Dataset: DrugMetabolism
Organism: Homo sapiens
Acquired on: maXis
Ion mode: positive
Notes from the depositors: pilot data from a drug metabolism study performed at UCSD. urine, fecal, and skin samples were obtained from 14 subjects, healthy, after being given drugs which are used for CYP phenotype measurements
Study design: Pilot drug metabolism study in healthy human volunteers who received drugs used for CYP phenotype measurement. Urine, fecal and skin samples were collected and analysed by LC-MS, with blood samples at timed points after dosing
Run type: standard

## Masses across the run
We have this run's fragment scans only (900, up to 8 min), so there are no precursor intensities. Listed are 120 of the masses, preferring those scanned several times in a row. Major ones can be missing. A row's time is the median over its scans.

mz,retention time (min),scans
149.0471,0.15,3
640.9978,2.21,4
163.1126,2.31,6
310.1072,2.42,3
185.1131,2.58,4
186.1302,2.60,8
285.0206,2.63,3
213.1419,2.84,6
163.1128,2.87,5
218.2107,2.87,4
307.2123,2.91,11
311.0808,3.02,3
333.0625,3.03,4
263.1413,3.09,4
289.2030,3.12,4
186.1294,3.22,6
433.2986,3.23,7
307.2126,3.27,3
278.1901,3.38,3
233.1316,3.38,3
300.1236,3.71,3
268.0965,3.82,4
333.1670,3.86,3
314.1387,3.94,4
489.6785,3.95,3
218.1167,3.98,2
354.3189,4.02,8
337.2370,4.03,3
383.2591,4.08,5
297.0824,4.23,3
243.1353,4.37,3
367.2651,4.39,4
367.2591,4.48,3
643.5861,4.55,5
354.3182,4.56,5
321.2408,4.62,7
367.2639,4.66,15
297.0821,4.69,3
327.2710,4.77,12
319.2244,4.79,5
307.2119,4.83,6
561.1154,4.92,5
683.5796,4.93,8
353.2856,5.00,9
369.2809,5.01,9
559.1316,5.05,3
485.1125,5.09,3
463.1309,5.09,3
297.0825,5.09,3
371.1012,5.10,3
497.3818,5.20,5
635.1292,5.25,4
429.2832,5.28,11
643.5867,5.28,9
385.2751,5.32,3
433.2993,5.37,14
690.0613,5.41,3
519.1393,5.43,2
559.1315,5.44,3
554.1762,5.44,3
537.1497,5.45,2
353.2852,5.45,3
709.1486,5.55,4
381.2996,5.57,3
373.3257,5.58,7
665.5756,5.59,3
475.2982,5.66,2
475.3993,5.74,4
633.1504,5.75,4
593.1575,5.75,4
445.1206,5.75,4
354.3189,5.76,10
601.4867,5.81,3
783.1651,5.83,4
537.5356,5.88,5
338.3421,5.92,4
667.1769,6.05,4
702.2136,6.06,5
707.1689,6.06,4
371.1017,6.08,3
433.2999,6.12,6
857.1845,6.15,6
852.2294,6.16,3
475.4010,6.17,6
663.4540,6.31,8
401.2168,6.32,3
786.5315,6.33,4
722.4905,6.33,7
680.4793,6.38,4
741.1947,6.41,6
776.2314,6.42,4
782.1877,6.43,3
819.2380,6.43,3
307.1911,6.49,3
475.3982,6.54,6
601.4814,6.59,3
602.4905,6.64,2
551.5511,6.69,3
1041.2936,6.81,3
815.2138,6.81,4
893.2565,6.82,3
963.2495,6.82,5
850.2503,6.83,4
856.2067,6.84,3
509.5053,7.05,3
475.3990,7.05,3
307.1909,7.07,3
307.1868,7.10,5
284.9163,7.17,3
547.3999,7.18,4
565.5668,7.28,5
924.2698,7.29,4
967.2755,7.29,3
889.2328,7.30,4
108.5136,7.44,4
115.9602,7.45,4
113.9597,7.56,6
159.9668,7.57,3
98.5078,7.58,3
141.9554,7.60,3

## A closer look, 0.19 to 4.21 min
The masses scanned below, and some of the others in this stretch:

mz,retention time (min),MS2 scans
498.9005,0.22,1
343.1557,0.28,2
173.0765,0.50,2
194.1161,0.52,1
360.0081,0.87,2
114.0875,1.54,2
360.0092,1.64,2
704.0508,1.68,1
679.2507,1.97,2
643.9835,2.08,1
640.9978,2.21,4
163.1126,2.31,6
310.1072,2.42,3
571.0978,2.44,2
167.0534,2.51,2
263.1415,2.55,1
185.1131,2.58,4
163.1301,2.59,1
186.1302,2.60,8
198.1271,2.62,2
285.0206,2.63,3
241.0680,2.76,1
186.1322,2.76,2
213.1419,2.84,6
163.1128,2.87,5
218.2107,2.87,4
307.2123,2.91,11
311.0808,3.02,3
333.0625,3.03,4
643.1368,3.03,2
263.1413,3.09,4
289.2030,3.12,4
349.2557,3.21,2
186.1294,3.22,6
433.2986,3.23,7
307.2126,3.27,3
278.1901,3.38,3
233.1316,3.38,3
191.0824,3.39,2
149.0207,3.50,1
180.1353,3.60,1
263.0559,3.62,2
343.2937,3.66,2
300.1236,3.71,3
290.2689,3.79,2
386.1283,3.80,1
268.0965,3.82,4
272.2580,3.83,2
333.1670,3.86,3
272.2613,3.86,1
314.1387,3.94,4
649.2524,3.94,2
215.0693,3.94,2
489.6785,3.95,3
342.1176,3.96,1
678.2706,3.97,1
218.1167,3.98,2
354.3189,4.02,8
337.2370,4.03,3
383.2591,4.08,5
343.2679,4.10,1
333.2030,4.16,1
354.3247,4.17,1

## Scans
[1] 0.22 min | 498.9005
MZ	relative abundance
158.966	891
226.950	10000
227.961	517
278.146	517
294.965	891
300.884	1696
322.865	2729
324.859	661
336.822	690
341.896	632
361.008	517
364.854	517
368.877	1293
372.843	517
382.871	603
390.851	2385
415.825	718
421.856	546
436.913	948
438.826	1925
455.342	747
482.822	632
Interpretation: Likely salt cluster ion. A better scan would help confirm this.

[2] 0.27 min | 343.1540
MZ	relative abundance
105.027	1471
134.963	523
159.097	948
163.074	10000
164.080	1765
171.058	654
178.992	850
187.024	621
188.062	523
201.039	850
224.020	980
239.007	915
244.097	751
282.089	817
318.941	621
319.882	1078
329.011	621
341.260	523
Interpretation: [M+H]+ of C20H22O5; probably Di(propylene glycol) dibenzoate, CC(COCC(C)OC(=O)c1ccccc1)OC(=O)c1ccccc1 or a near isomer.
Structure candidates for C20H22O5 [M+H]+, most likely first: Di(propylene glycol) dibenzoate, CC(COCC(C)OC(=O)c1ccccc1)OC(=O)c1ccccc1, p=44% | something else, p=56%

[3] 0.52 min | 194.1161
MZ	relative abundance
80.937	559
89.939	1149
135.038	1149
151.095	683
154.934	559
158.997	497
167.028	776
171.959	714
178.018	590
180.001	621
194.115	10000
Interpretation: Tentative composition C11H16NO2+. A better scan would help confirm this.

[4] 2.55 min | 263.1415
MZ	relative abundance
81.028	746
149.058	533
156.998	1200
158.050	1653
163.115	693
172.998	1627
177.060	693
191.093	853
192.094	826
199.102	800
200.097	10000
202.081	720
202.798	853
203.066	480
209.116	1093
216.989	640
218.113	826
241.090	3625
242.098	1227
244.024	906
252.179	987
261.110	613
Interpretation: Tentative composition C17H20NaO+. Another ion of the same compound would help confirm this. Much of the strong signal is not assigned to this ion.

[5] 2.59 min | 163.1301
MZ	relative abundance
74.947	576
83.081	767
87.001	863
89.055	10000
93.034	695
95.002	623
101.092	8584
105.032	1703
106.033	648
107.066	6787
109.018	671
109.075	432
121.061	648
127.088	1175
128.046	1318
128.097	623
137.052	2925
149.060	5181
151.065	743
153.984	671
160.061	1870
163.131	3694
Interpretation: Mass differences fit C4H8 to 107.066.

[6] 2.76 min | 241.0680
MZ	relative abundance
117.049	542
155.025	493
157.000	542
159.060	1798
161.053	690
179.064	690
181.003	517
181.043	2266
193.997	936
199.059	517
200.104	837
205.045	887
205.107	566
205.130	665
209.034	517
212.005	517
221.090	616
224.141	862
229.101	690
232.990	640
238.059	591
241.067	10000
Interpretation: Mass differences fit 2 H2O to 205.045. Tentative composition C9H14NaO6+.

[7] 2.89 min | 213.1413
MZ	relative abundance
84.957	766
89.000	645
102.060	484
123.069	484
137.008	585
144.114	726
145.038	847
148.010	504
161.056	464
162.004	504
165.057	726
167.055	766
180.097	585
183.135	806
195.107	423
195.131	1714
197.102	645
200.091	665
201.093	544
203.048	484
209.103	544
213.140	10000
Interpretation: Mass differences fit H2O to 195.131.

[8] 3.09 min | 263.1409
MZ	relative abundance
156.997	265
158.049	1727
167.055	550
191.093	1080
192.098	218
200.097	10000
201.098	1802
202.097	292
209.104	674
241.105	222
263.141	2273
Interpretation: Tentative composition C17H20NaO+. Another ion of the same compound would help confirm this. Much of the strong signal is not assigned to this ion.

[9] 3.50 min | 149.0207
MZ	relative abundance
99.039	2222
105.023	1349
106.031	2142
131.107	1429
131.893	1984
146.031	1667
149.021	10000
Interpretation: Tentative composition C6H6NaO3+. A better scan would help confirm this.

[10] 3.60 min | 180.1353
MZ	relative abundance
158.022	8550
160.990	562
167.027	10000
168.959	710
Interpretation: Tentative composition C9H19NNaO+. Another ion of the same compound would help confirm this. Much of the strong signal is not assigned to this ion.

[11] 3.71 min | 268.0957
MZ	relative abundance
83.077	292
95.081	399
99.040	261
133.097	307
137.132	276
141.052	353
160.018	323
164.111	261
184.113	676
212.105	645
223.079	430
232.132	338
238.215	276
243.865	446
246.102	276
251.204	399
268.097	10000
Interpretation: Tentative composition C16H14NO3+. A better scan would help confirm this.

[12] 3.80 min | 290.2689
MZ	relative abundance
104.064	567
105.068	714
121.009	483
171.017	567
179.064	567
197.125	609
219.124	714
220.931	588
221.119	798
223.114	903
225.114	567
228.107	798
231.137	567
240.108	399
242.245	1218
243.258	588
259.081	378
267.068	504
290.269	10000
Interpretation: Tentative composition C16H36NO3+. A better scan would help confirm this.

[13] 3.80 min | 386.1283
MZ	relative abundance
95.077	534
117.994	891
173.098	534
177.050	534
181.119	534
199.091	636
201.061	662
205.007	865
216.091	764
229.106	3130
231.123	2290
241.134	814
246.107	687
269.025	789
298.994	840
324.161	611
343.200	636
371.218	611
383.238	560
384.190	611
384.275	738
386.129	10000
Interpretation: No confident match or formula.

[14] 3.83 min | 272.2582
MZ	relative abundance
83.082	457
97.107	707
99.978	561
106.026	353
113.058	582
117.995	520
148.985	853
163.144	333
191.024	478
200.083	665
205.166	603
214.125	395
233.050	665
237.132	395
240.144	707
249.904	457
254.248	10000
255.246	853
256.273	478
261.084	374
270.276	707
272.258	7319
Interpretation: Mass differences fit H2O to 254.248. Tentative composition C16H34NO2+.

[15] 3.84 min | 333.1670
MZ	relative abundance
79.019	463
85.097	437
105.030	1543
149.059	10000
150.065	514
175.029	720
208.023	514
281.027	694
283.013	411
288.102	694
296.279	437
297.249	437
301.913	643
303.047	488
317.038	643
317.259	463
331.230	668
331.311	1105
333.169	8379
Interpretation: Tentative composition C17H26NaO5+. Another ion of the same compound would help confirm this.

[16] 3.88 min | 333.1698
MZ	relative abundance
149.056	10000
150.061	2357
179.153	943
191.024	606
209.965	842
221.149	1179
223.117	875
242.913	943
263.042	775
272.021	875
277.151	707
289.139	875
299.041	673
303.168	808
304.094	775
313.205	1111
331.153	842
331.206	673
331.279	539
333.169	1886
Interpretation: Tentative composition C17H26NaO5+. Another ion of the same compound would help confirm this.

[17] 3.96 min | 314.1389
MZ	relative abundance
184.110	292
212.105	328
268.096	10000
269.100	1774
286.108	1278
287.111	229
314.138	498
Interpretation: Mass differences fit C2H4 to 286.108, C2H6O to 268.096. [M+H]+ of C18H19NO4, probably Coumarin 314, CCOC(=O)c1cc2cc3c4c(c2oc1=O)CCCN4CCC3. Class: Coumarins and derivatives.
Structure candidates for C18H19NO4 [M+H]+, most likely first: Coumarin 314, CCOC(=O)c1cc2cc3c4c(c2oc1=O)CCCN4CCC3, p=89% | something else, p=11%

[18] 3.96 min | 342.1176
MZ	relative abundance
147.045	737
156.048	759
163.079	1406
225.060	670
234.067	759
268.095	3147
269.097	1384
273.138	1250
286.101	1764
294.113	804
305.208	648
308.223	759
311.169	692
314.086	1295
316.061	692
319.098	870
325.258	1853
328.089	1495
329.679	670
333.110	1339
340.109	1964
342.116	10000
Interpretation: Mass differences fit C2H4 to 314.086, CH4S to 294.113.

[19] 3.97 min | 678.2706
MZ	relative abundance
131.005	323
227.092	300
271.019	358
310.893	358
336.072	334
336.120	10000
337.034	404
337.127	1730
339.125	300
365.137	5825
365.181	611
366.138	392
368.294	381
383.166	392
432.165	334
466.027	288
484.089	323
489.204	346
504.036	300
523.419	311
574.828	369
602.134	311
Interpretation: Tentative formulas, best first: C26H49NO17P+, score 0.09.

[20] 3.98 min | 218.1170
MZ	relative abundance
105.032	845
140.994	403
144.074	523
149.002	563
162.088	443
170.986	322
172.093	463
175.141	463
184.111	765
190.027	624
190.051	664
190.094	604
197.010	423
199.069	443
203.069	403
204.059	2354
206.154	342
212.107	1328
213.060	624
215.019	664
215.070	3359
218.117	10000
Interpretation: Tentative composition C13H16NO2+. The call may need more than this one scan.

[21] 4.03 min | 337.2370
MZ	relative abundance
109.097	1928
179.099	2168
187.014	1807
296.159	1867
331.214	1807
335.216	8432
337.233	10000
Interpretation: Tentative composition C20H33O4+. A better scan would help confirm this.

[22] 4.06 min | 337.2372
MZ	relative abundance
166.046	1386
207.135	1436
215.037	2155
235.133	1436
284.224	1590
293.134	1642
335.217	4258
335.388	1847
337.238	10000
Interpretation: Tentative composition C20H33O4+. A better scan would help confirm this.

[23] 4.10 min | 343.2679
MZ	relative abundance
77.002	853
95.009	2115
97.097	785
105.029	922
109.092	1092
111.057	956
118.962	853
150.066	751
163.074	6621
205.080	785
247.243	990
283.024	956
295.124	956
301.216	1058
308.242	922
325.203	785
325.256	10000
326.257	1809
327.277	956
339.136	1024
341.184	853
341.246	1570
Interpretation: Mass differences fit H2O to 325.256. Tentative formulas, best first: C17H35N4O3+, score 0.15; C20H39O2S+, score 0.12.

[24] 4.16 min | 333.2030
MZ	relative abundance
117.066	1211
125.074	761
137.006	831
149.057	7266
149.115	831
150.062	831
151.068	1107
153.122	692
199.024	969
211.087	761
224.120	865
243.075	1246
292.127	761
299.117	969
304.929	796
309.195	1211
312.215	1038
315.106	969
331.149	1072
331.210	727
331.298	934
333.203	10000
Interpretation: Tentative composition C20H29O4+. A better scan would help confirm this. Much of the strong signal is not assigned to this ion.

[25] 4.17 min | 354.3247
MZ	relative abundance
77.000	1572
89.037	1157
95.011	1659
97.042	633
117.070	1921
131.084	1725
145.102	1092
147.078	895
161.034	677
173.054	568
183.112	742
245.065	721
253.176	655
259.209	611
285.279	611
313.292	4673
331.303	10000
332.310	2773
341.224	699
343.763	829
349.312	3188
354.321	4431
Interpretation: Low-mass fragments fit 117.070 C9H9+.

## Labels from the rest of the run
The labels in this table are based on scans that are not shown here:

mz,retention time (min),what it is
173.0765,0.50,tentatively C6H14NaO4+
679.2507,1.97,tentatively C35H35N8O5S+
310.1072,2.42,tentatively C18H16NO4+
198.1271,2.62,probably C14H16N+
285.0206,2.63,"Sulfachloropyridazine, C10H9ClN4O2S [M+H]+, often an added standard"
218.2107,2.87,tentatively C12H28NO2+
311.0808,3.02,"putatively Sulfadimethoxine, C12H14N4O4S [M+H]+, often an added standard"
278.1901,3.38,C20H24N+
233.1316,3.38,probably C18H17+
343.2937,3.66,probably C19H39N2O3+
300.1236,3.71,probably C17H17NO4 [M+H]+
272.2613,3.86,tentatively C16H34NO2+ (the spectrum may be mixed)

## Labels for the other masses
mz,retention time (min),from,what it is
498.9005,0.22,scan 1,probably a salt cluster ion
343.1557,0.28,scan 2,"likely Di(propylene glycol) dibenzoate or an isomer, C20H22O5 [M+H]+, usually a lab contaminant"
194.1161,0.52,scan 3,tentatively C11H16NO2+
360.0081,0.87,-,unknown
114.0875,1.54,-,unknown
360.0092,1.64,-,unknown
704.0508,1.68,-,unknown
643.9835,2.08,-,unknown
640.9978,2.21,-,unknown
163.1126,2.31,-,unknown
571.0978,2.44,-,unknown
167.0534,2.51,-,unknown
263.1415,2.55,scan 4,tentatively C17H20NaO+ (the spectrum may be mixed)
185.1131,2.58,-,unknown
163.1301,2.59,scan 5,unknown
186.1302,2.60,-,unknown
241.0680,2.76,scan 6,tentatively C9H14NaO6+
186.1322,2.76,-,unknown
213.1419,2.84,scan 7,unknown
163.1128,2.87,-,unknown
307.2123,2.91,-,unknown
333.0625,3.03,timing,"probably [M+Na]+ of the molecule that gives 311.0808 (putatively Sulfadimethoxine), often an added standard"
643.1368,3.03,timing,"probably [2M+Na]+ of the molecule that gives 311.0808 (putatively Sulfadimethoxine), often an added standard"
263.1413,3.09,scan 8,tentatively C17H20NaO+ (the spectrum may be mixed)
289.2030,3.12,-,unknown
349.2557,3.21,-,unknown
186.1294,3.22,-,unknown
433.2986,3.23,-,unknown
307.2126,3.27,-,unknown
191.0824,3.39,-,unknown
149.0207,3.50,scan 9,tentatively C6H6NaO3+
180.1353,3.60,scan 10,tentatively C9H19NNaO+ (the spectrum may be mixed)
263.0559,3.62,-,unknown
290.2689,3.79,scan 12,tentatively C16H36NO3+
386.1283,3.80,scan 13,unknown
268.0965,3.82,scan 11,tentatively C16H14NO3+
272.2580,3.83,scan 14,tentatively C16H34NO2+
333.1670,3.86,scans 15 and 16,tentatively C17H26NaO5+
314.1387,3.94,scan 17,"likely Coumarin 314, C18H19NO4 [M+H]+, usually a lab contaminant"
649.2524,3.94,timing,"probably [2M+Na]+ of the molecule that gives 314.1387 (likely Coumarin 314), usually a lab contaminant"
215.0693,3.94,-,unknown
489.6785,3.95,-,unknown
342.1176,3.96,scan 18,unknown
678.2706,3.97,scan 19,unknown
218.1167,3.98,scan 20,tentatively C13H16NO2+
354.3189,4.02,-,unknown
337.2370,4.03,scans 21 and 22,tentatively C20H33O4+
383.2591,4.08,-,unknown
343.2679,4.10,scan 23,unknown
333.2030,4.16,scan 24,tentatively C20H29O4+ (the spectrum may be mixed)
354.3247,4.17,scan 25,unknown

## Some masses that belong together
- At 3.02 min, 3 masses probably come from one molecule, putatively Sulfadimethoxine (C12H14N4O4S), often an added standard: 311.0808 [M+H]+, 333.0625 [M+Na]+ and 643.1368 [2M+Na]+.
- At 3.94 min, 2 masses probably come from one molecule, likely Coumarin 314 (C18H19NO4), usually a lab contaminant: 314.1387 [M+H]+ and 649.2524 [2M+Na]+.